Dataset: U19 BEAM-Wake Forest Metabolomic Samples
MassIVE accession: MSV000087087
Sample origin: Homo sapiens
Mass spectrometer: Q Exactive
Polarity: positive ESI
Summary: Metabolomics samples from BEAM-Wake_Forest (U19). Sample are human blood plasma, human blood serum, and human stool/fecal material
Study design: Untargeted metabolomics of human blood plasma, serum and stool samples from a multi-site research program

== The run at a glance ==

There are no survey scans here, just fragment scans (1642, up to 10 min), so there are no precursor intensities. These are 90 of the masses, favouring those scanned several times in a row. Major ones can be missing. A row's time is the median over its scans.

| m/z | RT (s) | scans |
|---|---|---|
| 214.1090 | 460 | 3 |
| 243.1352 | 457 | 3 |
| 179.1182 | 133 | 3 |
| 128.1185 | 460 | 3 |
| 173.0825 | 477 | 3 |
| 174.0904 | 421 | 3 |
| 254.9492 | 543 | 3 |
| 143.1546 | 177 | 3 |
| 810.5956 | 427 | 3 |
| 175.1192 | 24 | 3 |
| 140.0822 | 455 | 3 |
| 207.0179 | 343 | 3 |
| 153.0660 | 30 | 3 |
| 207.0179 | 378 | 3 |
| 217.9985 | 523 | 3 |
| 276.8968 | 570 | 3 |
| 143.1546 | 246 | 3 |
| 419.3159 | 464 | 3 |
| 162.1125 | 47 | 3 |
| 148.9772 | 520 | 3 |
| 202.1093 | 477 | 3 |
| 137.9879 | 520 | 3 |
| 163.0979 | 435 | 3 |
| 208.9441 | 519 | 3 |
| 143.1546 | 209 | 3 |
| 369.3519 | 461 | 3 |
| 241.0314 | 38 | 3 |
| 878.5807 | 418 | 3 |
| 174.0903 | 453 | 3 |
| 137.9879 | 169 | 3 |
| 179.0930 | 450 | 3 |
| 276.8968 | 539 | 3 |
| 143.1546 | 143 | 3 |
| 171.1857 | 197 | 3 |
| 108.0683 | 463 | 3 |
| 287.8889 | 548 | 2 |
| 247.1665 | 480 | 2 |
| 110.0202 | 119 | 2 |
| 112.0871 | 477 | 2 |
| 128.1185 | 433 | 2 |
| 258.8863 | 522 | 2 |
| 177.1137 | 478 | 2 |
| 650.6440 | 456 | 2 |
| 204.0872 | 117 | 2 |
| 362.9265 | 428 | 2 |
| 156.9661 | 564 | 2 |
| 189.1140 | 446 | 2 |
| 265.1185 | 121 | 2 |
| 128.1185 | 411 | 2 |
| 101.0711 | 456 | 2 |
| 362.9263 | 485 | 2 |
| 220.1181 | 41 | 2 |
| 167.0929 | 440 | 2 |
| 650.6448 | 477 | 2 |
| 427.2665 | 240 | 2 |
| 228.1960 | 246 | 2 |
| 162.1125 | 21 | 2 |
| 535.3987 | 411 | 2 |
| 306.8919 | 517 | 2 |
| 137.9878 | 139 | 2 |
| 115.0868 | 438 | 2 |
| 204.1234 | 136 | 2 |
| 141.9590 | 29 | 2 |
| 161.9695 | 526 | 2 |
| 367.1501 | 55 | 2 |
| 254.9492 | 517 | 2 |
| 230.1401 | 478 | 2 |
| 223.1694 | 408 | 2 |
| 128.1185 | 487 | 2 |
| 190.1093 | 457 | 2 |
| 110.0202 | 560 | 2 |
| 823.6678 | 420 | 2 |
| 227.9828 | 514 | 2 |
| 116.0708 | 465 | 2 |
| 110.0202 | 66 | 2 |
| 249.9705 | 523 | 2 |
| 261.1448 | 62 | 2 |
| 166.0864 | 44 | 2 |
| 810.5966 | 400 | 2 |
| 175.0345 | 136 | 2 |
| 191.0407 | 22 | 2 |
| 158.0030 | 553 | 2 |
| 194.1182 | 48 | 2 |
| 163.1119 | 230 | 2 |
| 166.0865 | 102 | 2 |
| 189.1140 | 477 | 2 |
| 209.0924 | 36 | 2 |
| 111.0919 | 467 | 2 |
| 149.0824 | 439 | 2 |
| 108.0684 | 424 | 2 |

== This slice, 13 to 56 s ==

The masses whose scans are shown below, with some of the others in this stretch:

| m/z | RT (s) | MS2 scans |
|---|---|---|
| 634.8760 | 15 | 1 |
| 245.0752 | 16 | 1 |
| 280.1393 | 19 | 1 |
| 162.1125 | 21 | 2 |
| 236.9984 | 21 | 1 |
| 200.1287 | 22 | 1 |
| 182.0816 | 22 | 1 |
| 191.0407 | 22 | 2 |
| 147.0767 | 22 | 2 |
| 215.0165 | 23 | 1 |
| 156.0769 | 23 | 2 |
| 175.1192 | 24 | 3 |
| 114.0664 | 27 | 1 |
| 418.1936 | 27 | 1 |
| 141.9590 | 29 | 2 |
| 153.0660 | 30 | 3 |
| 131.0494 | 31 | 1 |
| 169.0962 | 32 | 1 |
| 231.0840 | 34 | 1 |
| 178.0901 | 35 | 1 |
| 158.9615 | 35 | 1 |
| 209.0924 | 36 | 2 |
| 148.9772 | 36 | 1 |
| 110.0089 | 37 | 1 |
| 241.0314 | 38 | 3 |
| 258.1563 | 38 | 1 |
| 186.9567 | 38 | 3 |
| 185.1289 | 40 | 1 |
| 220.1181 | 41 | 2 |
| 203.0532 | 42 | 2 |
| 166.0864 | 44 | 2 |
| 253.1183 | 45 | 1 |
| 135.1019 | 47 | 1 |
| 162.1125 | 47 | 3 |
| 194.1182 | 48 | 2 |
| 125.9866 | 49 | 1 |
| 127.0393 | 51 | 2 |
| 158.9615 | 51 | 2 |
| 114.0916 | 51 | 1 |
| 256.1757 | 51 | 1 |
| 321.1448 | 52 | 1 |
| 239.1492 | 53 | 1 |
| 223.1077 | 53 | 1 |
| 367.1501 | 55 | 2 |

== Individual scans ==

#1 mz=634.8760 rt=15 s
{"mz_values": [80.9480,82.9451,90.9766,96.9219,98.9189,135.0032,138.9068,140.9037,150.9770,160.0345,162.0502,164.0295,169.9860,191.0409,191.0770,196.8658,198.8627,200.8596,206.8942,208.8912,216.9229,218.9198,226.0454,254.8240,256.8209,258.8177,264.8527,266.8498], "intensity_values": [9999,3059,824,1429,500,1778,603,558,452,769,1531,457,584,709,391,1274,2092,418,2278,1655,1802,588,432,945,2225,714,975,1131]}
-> Likely salt cluster ion. Confidence 0.80.

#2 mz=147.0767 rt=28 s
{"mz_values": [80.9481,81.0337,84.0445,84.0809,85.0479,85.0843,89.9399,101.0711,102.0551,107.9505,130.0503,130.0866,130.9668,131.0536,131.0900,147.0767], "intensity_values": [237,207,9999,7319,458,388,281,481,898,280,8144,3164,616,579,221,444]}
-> Likely Glutamine, NC(=O)CCC(N)C(=O)O or a close isomer (C5H10N2O3, [M+H]+). Confidence 0.73. Likely class: Carboxylic acids and derivatives.
Annotated peaks:
- 84.0445: C4H6NO+ loss of CH5NO2
- 101.0711: C4H9N2O+ loss of CH2O2
- 102.0551: C4H8NO2+ loss of CH3NO
- 130.0503: C5H8NO3+ loss of NH3
- 147.0767: C5H11N2O3+ (precursor)
Structure candidates for C5H10N2O3 [M+H]+, most likely first:
- Glutamine, NC(=O)CCC(N)C(=O)O 0.45
- other 0.55

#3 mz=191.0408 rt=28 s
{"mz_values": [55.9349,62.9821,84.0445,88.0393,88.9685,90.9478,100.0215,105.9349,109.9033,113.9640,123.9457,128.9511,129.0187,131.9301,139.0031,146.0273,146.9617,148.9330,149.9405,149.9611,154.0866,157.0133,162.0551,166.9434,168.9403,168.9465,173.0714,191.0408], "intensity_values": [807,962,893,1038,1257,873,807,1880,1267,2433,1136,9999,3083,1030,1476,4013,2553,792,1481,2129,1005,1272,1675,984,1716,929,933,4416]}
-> Comes out with scan 2, and the two masses fit one molecule, C5H10N2O3, as [M+H]+ there and [M+2Na-H]+ here. Going by this scan only: Likely inorganic or metal-containing ion. Confidence 0.80.

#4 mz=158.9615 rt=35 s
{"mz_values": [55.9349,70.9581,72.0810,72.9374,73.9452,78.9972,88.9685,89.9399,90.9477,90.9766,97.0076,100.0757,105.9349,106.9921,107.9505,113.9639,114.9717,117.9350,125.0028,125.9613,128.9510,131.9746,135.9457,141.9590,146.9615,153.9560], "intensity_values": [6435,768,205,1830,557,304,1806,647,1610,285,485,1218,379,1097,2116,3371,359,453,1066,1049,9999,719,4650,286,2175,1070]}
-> Likely salt cluster ion. Confidence 0.80.

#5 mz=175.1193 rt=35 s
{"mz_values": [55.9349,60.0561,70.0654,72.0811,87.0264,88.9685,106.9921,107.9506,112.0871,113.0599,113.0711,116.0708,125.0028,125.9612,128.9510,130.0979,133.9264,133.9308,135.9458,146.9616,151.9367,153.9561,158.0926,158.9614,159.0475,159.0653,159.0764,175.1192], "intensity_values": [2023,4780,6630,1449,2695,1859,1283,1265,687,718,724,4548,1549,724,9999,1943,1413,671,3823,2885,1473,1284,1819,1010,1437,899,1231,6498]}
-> Composition C6H15N4O2+; not identified further. Much of the strong signal is not assigned to this ion.

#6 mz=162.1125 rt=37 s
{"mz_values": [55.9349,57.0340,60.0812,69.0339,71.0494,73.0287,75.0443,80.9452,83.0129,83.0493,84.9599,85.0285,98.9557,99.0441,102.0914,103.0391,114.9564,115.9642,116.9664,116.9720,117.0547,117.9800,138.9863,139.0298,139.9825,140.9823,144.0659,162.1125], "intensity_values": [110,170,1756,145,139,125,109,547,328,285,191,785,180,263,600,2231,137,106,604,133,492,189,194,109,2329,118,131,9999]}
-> Composition C7H16NO3+; not identified further. Confidence 0.92.
Annotated peaks:
- 57.0340: C3H5O+
- 60.0812: C3H10N+
- 69.0339: C4H5O+
- 71.0494: C4H7O+ loss of C3H9NO2
- 73.0287: C3H5O2+ loss of C4H11NO
- 75.0443: C3H7O2+ loss of C4H9NO
- 83.0129: C4H3O2+
- 83.0493: C5H7O+
- 85.0285: C4H5O2+
- 99.0441: C5H7O2+
- 102.0914: C5H12NO+ loss of C2H4O2
- 103.0391: C4H7O3+ loss of C3H9N
- 117.0547: C5H9O3+ loss of C2H7N
- 162.1125: C7H16NO3+ (precursor)

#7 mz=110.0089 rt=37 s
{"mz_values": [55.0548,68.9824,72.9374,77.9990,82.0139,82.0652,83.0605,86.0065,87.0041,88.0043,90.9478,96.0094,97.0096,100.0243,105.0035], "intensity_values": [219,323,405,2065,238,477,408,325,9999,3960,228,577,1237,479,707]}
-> Likely magnesium adduct ion: MgC3H4NO2+. Confidence 0.94.

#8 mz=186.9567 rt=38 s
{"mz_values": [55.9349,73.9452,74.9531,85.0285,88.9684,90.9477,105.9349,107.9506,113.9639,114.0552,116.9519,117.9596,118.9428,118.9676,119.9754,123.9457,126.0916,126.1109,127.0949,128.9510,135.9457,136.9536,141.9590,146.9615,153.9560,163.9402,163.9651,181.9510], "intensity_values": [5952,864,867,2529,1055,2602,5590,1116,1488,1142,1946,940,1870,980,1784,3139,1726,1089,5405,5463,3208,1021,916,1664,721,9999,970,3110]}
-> Likely inorganic or metal-containing ion. Confidence 0.80.

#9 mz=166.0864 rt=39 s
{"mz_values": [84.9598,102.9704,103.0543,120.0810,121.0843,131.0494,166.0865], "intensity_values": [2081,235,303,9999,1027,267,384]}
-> Likely Phenylalanine, NC(Cc1ccccc1)C(=O)O (C9H11NO2, [M+H]+). Confidence 0.83.
Annotated peaks:
- 120.0810: C8H10N+ phenylalanine immonium
- 166.0865: C9H12NO2+ (precursor)
Structure candidates for C9H11NO2 [M+H]+, most likely first:
- Phenylalanine, NC(Cc1ccccc1)C(=O)O 0.83
- other 0.17

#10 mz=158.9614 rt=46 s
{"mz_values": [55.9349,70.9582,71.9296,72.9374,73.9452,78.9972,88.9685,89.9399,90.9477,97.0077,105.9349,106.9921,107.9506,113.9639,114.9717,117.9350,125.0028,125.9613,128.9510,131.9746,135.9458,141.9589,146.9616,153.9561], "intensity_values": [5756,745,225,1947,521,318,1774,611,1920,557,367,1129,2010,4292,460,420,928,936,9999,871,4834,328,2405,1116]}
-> Likely salt cluster ion. Confidence 0.80.

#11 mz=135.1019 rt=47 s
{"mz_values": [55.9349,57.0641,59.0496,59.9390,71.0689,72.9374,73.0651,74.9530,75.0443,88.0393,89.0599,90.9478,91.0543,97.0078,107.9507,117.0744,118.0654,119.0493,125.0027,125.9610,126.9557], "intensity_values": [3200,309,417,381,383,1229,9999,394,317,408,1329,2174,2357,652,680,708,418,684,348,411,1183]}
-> Tentatively 2-(2-Ethoxyethoxy)ethanol, CCOCCOCCO (C6H14O3, [M+H]+). Confidence 0.50. Likely class: Organooxygen compounds.
Annotated peaks:
- 59.0496: C3H7O+ loss of C3H8O2
- 73.0651: C4H9O+ loss of C2H6O2
- 89.0599: C4H9O2+ loss of C2H6O
Structure candidates for C6H14O3 [M+H]+, most likely first:
- 2-(2-Ethoxyethoxy)ethanol, CCOCCOCCO 0.50
- other 0.50

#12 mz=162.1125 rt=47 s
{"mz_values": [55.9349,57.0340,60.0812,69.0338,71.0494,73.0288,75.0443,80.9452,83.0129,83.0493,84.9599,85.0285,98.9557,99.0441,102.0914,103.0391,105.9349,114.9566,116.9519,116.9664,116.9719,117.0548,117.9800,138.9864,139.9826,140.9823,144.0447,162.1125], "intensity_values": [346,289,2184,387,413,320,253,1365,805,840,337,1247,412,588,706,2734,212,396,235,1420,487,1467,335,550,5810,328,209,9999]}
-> Composition C7H16NO3+; not identified further. Confidence 0.92.
Annotated peaks:
- 57.0340: C3H5O+
- 60.0812: C3H10N+
- 69.0338: C4H5O+
- 71.0494: C4H7O+ loss of C3H9NO2
- 73.0288: C3H5O2+ loss of C4H11NO
- 75.0443: C3H7O2+ loss of C4H9NO
- 83.0129: C4H3O2+
- 83.0493: C5H7O+
- 85.0285: C4H5O2+
- 99.0441: C5H7O2+
- 102.0914: C5H12NO+ loss of C2H4O2
- 103.0391: C4H7O3+ loss of C3H9N
- 117.0548: C5H9O3+ loss of C2H7N
- 162.1125: C7H16NO3+ (precursor)

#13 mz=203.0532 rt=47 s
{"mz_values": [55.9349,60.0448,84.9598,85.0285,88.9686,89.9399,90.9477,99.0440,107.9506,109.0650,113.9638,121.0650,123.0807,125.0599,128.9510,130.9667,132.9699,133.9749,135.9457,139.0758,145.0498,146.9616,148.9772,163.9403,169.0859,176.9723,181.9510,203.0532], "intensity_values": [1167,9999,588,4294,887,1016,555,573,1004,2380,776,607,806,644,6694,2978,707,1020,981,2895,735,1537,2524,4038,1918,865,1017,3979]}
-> Best ion formula, uncertain: C6H12NaO6+. This spectrum alone may not be enough to confirm it. Much of the strong signal is not assigned to this ion.

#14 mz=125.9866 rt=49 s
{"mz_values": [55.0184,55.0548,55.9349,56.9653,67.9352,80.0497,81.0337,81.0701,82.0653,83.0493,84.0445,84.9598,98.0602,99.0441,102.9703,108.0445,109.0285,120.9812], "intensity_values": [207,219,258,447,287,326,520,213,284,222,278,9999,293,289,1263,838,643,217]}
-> Likely calcium adduct ion: CaC3H4NO2+. Confidence 0.65.

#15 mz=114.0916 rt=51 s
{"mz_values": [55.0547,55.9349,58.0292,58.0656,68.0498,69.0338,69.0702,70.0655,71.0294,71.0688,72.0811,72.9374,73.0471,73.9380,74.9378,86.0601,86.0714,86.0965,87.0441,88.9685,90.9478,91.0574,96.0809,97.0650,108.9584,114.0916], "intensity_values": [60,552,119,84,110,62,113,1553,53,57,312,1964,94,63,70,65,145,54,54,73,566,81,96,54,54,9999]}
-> Composition C6H12NO+; not identified further.

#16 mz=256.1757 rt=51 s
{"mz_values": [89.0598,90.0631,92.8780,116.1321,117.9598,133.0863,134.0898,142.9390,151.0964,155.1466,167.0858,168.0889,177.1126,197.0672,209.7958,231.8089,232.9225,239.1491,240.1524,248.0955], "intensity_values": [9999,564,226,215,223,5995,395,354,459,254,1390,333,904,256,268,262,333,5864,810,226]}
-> Likely pentaethylene glycol, OCCOCCOCCOCCOCCO (C10H22O6, [M+NH4]+). Confidence 0.89. Likely class: Organooxygen compounds.
Annotated peaks:
- 89.0598: C4H9O2+ from *CCOCCO
- 133.0863: C6H13O3+ from *CCOCCOCCO
- 151.0964: C6H15O4+ from *OCCOCCOCCO
- 177.1126: C8H17O4+ from *CCOCCOCCOCCO
- 239.1491: C10H23O6+ loss of NH3
Structure candidates for C10H22O6 [M+NH4]+, most likely first:
- pentaethylene glycol, OCCOCCOCCOCCOCCO 0.89
- other 0.11

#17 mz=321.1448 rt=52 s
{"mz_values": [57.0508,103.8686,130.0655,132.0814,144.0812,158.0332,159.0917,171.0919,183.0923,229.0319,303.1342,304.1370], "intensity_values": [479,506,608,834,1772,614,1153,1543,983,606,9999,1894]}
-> Best ion formula, uncertain: C16H21N2O5+. A better scan would help confirm this. Confidence 0.75.
Annotated peaks:
- 130.0655: C9H8N+
- 132.0814: C9H10N+
- 144.0812: C10H10N+
- 159.0917: C10H11N2+
- 171.0919: C11H11N2+
- 183.0923: C12H11N2+
- 303.1342: C16H19N2O4+ loss of H2O

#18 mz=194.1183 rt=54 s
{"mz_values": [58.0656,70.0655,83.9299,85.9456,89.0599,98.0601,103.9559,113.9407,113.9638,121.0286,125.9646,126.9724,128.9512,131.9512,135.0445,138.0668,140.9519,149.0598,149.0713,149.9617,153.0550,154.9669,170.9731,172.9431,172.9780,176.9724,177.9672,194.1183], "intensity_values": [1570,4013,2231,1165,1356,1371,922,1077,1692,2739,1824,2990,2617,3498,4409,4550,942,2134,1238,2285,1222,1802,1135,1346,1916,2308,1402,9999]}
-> Best ion formula, uncertain: C11H16NO2+. A better scan would help confirm this.

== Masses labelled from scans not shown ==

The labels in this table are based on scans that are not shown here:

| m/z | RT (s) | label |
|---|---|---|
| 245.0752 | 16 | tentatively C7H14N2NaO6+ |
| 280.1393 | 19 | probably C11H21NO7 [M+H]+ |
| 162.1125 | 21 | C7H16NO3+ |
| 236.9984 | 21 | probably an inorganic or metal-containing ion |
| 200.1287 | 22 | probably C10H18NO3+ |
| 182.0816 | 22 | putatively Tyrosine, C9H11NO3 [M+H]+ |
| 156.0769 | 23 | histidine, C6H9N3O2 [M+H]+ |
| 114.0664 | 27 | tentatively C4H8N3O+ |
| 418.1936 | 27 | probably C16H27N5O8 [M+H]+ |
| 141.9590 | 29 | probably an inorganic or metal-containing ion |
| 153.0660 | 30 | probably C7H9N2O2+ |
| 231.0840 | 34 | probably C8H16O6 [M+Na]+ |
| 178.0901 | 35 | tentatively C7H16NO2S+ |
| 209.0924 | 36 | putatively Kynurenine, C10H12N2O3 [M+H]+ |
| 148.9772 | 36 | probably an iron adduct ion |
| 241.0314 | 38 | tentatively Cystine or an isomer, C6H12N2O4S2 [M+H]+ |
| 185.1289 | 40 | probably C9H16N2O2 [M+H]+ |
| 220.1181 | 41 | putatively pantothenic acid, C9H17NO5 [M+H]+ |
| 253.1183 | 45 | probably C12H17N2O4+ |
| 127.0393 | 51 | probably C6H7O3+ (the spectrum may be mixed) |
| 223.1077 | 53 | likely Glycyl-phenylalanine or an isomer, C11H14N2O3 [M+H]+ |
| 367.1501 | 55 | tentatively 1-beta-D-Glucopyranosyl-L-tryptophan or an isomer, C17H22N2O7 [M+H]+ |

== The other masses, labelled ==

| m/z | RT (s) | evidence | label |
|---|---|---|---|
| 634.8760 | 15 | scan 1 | probably a salt cluster ion |
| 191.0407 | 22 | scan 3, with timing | probably [M+2Na-H]+ of the molecule that gives 147.0767 (likely Glutamine or an isomer) |
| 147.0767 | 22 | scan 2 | likely Glutamine or an isomer, C5H10N2O3 [M+H]+ |
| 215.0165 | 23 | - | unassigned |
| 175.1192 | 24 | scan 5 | probably C6H15N4O2+ (the spectrum may be mixed) |
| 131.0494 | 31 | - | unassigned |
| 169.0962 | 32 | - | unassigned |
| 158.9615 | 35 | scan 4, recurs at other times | probably a salt cluster ion (perhaps background, or a peak's tail) |
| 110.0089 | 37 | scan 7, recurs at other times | probably a magnesium adduct ion (perhaps background, or a peak's tail) |
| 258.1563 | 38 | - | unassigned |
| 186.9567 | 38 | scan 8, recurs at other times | probably an inorganic or metal-containing ion (perhaps background, or a peak's tail) |
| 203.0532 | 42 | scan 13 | tentatively C6H12NaO6+ (the spectrum may be mixed) |
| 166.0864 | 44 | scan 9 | likely Phenylalanine, C9H11NO2 [M+H]+ |
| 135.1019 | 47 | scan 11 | tentatively 2-(2-Ethoxyethoxy)ethanol, C6H14O3 [M+H]+, usually a lab contaminant |
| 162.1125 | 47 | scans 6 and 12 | C7H16NO3+ |
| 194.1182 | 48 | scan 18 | tentatively C11H16NO2+ |
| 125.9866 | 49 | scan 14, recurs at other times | probably a calcium adduct ion (perhaps background, or a peak's tail) |
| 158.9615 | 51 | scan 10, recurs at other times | probably a salt cluster ion (perhaps background, or a peak's tail) |
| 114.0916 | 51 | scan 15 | probably C6H12NO+ |
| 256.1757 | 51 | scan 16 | likely pentaethylene glycol, C10H22O6 [M+NH4]+, usually a lab contaminant |
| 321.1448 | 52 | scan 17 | tentatively C16H21N2O5+ |
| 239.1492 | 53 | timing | probably [M+H]+ of the molecule that gives 256.1757 (likely pentaethylene glycol), usually a lab contaminant |

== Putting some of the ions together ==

- At 22 s, 2 masses probably come from one molecule, likely Glutamine or an isomer (C5H10N2O3): 147.0767 [M+H]+ and 191.0407 [M+2Na-H]+.
- At 51 s, 2 masses probably come from one molecule, likely pentaethylene glycol (C10H22O6), usually a lab contaminant: 256.1757 [M+NH4]+ and 239.1492 [M+H]+.